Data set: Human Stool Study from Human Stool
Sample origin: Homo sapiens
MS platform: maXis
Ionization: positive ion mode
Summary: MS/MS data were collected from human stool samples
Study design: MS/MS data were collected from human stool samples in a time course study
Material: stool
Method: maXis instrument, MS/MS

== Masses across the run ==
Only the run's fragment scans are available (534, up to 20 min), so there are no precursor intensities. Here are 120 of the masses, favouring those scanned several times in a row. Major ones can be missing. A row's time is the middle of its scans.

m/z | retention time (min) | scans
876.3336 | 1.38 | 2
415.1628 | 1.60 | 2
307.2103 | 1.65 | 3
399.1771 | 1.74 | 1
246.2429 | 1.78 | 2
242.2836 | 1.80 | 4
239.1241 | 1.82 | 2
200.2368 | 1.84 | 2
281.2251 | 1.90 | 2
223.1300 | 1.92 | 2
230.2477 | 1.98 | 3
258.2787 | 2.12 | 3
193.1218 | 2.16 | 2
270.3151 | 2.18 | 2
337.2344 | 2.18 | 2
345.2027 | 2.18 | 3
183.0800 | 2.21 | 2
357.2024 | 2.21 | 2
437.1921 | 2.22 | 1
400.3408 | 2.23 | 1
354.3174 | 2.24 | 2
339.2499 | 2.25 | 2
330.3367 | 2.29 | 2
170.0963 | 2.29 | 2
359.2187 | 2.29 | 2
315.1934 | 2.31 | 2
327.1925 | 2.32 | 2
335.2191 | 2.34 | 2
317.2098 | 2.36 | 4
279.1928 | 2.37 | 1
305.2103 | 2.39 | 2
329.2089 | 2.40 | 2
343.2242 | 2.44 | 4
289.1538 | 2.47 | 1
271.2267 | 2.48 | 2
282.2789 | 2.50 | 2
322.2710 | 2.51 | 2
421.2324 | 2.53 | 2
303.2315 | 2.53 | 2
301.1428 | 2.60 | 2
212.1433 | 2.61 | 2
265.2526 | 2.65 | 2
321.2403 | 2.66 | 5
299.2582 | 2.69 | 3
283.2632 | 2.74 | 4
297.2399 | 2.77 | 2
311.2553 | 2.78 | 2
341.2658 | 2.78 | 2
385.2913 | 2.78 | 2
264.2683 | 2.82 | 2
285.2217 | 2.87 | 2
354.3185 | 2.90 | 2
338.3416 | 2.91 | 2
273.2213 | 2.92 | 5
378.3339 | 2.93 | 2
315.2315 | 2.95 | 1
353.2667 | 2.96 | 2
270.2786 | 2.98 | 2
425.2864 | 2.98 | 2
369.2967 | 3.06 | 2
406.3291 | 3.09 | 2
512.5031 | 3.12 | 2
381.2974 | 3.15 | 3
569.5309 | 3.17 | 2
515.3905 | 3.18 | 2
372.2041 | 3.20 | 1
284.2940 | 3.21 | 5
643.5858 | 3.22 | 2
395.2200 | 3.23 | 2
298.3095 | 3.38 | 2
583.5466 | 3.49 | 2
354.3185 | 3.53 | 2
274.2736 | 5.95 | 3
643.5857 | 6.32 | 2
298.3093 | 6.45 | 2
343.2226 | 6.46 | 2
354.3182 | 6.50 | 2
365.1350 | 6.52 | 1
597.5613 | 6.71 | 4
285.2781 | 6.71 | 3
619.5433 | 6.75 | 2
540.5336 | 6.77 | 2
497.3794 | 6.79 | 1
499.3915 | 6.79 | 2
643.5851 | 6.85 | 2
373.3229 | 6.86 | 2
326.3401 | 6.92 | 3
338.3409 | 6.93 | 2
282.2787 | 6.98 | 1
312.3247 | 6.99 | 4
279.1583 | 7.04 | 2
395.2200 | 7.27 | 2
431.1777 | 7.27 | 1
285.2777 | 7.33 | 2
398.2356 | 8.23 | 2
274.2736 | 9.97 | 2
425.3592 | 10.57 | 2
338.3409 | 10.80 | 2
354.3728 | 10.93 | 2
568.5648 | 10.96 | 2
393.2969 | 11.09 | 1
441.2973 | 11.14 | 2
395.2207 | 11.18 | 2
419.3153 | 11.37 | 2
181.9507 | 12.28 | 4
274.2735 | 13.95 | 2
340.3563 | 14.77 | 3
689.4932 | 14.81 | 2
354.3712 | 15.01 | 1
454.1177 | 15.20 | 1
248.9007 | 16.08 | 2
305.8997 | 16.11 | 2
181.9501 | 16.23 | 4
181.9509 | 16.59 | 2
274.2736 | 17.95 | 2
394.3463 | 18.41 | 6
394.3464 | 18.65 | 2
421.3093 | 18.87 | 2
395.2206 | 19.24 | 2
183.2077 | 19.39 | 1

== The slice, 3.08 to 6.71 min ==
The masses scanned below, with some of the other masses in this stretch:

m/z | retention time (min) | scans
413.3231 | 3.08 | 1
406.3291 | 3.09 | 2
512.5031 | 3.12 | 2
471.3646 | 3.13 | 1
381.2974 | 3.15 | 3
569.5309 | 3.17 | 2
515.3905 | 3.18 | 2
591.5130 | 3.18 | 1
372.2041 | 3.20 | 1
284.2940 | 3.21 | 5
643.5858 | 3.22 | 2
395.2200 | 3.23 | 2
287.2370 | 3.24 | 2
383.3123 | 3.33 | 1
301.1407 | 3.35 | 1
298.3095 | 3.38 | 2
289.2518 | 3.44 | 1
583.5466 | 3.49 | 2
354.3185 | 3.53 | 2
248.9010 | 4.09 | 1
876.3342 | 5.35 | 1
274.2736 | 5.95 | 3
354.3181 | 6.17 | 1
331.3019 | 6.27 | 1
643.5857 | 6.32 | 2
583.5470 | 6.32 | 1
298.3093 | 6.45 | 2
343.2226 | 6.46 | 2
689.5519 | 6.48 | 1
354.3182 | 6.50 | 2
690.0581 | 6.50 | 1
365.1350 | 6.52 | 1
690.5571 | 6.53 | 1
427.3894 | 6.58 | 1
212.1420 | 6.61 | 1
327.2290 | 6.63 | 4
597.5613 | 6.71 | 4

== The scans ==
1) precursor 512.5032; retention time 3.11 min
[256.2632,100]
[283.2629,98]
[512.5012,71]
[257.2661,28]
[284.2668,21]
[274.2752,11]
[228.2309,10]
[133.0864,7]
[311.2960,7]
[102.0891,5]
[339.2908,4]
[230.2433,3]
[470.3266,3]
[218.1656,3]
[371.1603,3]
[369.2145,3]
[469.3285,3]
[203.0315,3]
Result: Composition C32H66NO3+; not identified further. Estimated probability 0.99.
Peak assignments:
  228.2309 C14H30NO+
  256.2632 C16H34NO+
  274.2752 C16H36NO2+
  283.2629 C18H35O2+
  311.2960 C20H39O2+
  512.5012 C32H66NO3+ precursor

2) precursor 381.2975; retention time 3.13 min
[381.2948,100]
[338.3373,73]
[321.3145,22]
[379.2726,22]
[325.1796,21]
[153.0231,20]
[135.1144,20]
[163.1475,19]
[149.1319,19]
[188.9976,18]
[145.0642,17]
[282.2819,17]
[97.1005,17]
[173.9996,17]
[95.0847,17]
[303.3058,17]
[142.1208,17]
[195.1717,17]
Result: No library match. No formula scored well. Low-mass fragments fit 97.1005 C7H13+.

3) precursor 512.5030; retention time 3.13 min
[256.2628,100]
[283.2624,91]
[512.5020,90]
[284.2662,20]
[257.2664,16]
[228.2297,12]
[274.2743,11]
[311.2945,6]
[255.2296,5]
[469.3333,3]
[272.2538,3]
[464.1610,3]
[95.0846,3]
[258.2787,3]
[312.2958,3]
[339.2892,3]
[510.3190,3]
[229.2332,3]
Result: Composition C32H66NO3+; not identified further. Estimated probability 0.99.
Peak assignments:
  228.2297 C14H30NO+
  255.2296 C16H31O2+
  256.2628 C16H34NO+
  274.2743 C16H36NO2+
  283.2624 C18H35O2+
  311.2945 C20H39O2+
  512.5020 C32H66NO3+ precursor

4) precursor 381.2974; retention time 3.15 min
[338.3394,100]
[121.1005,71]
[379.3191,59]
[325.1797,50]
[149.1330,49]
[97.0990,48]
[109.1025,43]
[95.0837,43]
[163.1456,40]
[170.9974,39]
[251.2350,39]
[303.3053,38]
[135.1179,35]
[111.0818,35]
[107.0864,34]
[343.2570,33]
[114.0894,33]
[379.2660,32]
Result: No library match. No formula scored well. Low-mass fragments fit 149.1330 C11H17+, 135.1179 C10H15+, 109.1025 C8H13+, 107.0864 C8H11+.

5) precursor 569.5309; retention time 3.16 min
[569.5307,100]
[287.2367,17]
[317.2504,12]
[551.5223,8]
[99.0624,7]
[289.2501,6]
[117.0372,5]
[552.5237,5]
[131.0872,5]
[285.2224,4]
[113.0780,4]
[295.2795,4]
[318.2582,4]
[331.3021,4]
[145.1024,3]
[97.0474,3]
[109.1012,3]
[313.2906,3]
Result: Best formula C39H68O2 as [M+H]+; not identified further.
Peak assignments:
  109.1012 C8H13+
  131.0872 C10H11+
  145.1024 C11H13+
  285.2224 C20H29O+
  287.2367 C20H31O+
  289.2501 C20H33O+
  313.2906 C23H37+
  317.2504 C21H33O2+
  331.3021 C23H39O+
  551.5223 C39H67O+
  569.5307 C39H69O2+ precursor

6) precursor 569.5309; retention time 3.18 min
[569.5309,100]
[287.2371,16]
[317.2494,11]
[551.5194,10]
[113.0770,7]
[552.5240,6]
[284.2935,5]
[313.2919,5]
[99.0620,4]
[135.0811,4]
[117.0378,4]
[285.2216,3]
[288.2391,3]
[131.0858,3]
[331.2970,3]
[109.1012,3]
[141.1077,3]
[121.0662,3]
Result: Level 4: C39H68O2 | [M+H]+.
Peak assignments:
  109.1012 C8H13+
  121.0662 C8H9O+
  131.0858 C10H11+
  135.0811 C9H11O+
  285.2216 C20H29O+
  287.2371 C20H31O+
  313.2919 C23H37+
  317.2494 C21H33O2+
  331.2970 C23H39O+
  551.5194 C39H67O+
  569.5309 C39H69O2+ precursor

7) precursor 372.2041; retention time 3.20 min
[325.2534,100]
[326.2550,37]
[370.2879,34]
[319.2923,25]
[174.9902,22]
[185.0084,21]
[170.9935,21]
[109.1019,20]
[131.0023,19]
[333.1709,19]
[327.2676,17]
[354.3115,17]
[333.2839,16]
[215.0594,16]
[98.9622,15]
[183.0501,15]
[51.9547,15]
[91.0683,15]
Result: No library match. No formula scored well. Low-mass fragments fit 109.1019 C8H13+.

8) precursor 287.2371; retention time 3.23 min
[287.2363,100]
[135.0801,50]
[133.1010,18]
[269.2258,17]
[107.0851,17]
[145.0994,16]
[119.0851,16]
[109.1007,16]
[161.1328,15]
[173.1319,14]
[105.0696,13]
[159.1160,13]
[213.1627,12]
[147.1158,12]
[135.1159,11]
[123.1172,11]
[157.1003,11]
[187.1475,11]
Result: Composition C20H31O+; not identified further. Estimated probability 1.00.
Peak assignments:
  105.0696 C8H9+
  107.0851 C8H11+
  109.1007 C8H13+
  119.0851 C9H11+
  123.1172 C9H15+
  133.1010 C10H13+
  135.0801 C9H11O+
  135.1159 C10H15+
  145.0994 C11H13+
  147.1158 C11H15+
  157.1003 C12H13+
  159.1160 C12H15+
  161.1328 C12H17+
  173.1319 C13H17+
  187.1475 C14H19+
  213.1627 C16H21+
  269.2258 C20H29+
  287.2363 C20H31O+ precursor

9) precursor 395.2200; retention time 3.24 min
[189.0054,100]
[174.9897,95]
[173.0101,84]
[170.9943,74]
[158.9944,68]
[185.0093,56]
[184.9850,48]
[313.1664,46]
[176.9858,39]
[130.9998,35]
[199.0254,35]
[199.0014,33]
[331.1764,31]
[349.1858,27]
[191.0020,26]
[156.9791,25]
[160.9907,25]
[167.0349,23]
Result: Reads as metal adduct ion. This scan alone may not settle the call. Estimated probability 0.58.

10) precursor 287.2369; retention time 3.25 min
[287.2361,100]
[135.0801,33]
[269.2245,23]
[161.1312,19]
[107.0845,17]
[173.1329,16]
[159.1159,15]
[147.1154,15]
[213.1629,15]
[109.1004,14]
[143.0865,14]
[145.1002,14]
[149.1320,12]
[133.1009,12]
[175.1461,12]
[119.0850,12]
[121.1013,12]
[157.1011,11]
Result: Composition C20H31O+; not identified further. Estimated probability 1.00.
Peak assignments:
  107.0845 C8H11+
  109.1004 C8H13+
  119.0850 C9H11+
  121.1013 C9H13+
  133.1009 C10H13+
  135.0801 C9H11O+
  143.0865 C11H11+
  145.1002 C11H13+
  147.1154 C11H15+
  149.1320 C11H17+
  157.1011 C12H13+
  159.1159 C12H15+
  161.1312 C12H17+
  173.1329 C13H17+
  213.1629 C16H21+
  269.2245 C20H29+
  287.2361 C20H31O+ precursor

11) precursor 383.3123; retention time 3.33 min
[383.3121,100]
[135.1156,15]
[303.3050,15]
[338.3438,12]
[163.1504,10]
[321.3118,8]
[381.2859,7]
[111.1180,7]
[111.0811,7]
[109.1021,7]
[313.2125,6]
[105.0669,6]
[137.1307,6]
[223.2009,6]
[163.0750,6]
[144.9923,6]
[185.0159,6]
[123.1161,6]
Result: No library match. No formula scored well. Low-mass fragments fit 111.1180 C8H15+, 109.1021 C8H13+.

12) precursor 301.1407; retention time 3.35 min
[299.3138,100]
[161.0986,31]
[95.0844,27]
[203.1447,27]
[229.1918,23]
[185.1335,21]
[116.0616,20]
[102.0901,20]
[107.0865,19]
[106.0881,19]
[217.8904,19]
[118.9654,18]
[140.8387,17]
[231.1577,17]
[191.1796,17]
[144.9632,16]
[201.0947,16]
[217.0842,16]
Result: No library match. No formula scored well. Low-mass fragments fit 107.0865 C8H11+, 106.0881 C4H12NO2+.

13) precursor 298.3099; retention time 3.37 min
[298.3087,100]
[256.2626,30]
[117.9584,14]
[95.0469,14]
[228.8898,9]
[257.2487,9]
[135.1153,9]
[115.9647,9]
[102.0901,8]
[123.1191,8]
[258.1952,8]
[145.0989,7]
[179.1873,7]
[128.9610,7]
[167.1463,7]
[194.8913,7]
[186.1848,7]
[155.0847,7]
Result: Best ion formula, uncertain: C19H40NO+.

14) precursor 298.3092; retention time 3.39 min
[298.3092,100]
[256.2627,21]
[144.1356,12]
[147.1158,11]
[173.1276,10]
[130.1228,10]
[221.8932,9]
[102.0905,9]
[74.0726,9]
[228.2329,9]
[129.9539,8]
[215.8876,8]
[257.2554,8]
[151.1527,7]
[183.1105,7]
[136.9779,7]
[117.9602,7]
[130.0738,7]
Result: Best ion formula, uncertain: C19H40NO+.

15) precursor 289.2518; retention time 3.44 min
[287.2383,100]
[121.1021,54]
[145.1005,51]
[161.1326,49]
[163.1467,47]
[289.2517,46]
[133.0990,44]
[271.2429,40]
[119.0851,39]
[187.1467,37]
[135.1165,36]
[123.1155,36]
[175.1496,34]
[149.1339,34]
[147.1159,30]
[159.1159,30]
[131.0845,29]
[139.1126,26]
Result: Composition C20H33O+; not identified further. Estimated probability 1.00.
Peak assignments:
  119.0851 C9H11+
  121.1021 C9H13+
  123.1155 C9H15+
  131.0845 C10H11+
  135.1165 C10H15+
  139.1126 C9H15O+
  145.1005 C11H13+
  147.1159 C11H15+
  149.1339 C11H17+
  159.1159 C12H15+
  161.1326 C12H17+
  163.1467 C12H19+
  175.1496 C13H19+
  187.1467 C14H19+
  271.2429 C20H31+
  289.2517 C20H33O+ precursor

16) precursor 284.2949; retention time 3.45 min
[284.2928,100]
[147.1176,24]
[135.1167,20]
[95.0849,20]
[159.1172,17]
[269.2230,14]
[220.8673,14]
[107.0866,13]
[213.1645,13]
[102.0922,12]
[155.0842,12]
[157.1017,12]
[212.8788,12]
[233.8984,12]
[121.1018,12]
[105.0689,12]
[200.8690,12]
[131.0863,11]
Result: Best ion formula, uncertain: C18H38NO+.

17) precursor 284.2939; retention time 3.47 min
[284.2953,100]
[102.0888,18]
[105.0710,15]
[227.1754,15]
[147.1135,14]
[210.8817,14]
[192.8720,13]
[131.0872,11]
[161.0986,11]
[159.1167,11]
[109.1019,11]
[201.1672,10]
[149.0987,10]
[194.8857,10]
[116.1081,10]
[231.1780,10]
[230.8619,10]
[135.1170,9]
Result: Best ion formula, uncertain: C18H38NO+. This scan alone may not settle the call. Much of the strong signal is not assigned to this ion.

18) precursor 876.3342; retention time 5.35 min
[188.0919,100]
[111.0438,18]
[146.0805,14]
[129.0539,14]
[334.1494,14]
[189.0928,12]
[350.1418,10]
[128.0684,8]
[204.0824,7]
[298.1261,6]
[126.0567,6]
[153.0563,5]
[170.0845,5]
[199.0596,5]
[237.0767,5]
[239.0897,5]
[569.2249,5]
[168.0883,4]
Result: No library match. No formula scored well. Low-mass fragments fit 146.0805 C6H12NO3+, 126.0567 C6H8NO2+.

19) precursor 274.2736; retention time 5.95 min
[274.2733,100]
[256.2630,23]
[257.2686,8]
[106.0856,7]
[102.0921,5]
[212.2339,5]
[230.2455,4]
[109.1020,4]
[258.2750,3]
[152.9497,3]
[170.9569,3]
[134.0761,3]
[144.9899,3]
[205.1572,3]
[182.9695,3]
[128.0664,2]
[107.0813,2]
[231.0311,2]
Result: Best ion formula, uncertain: C16H36NO2+. Estimated probability 0.87.
Peak assignments:
  102.0921 C5H12NO+
  106.0856 C4H12NO2+
  109.1020 C8H13+
  230.2455 C14H32NO+
  256.2630 C16H34NO+
  274.2733 C16H36NO2+ precursor
Possible structures (probability):
  Palmitic acid, CCCCCCCCCCCCCCCC(=O)O as [M+NH4]+ (0.21)
  Lauryldiethanolamine, CCCCCCCCCCCCN(CCO)CCO as [M+H]+ (0.04)
  other (0.75)

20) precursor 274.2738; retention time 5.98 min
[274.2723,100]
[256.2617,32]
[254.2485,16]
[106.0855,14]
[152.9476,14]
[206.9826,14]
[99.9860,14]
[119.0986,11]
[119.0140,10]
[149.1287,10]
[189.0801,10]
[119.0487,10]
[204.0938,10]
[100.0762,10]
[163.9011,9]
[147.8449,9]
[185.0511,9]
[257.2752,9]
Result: Best ion formula, uncertain: C16H36NO2+.

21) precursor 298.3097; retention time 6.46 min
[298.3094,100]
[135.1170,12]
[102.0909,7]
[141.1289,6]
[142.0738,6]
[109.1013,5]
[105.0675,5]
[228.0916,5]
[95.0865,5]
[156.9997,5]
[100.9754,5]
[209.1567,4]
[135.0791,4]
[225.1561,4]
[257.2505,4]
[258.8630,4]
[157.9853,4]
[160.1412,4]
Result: Best ion formula, uncertain: C19H40NO+.

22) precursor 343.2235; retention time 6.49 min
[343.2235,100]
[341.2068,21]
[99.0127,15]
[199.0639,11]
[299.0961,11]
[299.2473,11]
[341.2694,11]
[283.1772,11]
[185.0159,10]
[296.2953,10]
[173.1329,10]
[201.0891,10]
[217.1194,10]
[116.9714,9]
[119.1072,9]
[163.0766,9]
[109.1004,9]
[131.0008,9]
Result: Best ion formula, uncertain: C22H31O3+. The call may need more than this one scan. Much of the strong signal is not assigned to this ion.

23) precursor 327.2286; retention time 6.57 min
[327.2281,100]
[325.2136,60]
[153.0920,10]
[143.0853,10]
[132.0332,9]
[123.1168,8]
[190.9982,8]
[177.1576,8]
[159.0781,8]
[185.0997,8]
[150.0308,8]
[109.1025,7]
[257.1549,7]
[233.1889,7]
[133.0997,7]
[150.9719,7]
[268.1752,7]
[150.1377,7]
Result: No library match. Candidate ion formulas, none certain: C17H31N2O4+, score 0.17. Low-mass fragments fit 109.1025 C8H13+.

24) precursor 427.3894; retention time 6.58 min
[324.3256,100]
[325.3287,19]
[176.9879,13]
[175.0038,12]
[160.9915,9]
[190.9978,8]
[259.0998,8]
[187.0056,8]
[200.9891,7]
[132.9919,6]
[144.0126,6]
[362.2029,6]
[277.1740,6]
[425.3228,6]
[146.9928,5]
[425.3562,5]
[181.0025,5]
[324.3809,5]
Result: Best ion formula, uncertain: C25H51N2O3+. Estimated probability 0.58.
Peak assignments:
  324.3256 C21H42NO+
Possible structures for C25H50N2O3 [M+H]+ (probability):
  carboxymethyl-dimethyl-[3-(octadecanoylamino)propyl]azanium, CCCCCCCCCCCCCCCCCC(=O)NCCC[N+](C)(C)CC(=O)[O-] (0.38)
  CC(C)CCCCCCCCCCCCCCC(=O)NCCC[N+](C)(C)CC(=O)[O-] (0.05)
  other (0.57)

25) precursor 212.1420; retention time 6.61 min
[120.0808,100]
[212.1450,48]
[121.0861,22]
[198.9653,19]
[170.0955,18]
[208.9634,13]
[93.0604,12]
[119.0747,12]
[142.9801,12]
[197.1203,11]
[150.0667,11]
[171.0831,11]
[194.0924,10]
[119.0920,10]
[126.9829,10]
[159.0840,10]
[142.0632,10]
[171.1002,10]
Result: Best ion formula, uncertain: C15H18N+. Estimated probability 0.60.
Peak assignments:
  120.0808 C8H10N+
  170.0955 C12H12N+
  212.1450 C15H18N+ precursor
Possible structures for C15H17N [M+H]+ (probability):
  N-phenyl-4-propan-2-ylaniline, CC(C)c1ccc(Nc2ccccc2)cc1 (0.20)
  other (0.80)

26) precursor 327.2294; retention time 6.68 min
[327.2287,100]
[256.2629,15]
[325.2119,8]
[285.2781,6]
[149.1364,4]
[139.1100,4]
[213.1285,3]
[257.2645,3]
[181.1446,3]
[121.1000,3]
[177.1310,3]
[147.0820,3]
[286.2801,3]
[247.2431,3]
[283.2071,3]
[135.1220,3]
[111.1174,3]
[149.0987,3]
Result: Composition C20H32NaO2+; not identified further. This ion alone may not settle the call.

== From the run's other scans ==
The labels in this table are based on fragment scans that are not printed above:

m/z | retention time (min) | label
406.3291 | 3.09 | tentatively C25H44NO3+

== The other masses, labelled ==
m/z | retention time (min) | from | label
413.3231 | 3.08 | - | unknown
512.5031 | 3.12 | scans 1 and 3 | C32H66NO3+
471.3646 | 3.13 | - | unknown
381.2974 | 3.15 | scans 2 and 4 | unknown
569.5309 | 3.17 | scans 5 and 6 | probably C39H68O2 [M+H]+
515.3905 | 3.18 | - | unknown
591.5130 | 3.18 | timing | probably [M+Na]+ of the molecule that gives 569.5309 (C39H68O2)
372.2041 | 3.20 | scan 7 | unknown
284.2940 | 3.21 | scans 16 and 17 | tentatively C18H38NO+
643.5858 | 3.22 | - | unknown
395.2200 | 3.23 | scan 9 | probably a metal adduct ion
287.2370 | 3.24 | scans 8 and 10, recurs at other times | C20H31O+ (perhaps background, or a peak's tail)
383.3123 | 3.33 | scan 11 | unknown
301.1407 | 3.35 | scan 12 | unknown
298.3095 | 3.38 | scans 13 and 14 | tentatively C19H40NO+
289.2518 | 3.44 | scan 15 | C20H33O+
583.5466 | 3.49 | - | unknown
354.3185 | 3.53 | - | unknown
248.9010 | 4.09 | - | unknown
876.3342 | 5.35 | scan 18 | unknown
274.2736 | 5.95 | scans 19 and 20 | tentatively C16H36NO2+
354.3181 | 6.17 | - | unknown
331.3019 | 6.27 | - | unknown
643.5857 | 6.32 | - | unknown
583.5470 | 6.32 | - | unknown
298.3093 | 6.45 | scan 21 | tentatively C19H40NO+
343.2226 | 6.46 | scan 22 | tentatively C22H31O3+ (the spectrum may be mixed)
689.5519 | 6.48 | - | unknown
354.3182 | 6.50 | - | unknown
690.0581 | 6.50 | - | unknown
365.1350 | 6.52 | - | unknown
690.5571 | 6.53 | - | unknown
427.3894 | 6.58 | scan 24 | tentatively C25H51N2O3+
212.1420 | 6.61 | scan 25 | tentatively C15H18N+
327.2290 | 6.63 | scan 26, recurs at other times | probably C20H32NaO2+ (perhaps background, or a peak's tail)
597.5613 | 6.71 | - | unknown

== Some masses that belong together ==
- At 3.17 min, 2 masses probably come from one molecule, C39H68O2: 569.5309 [M+H]+ and 591.5130 [M+Na]+.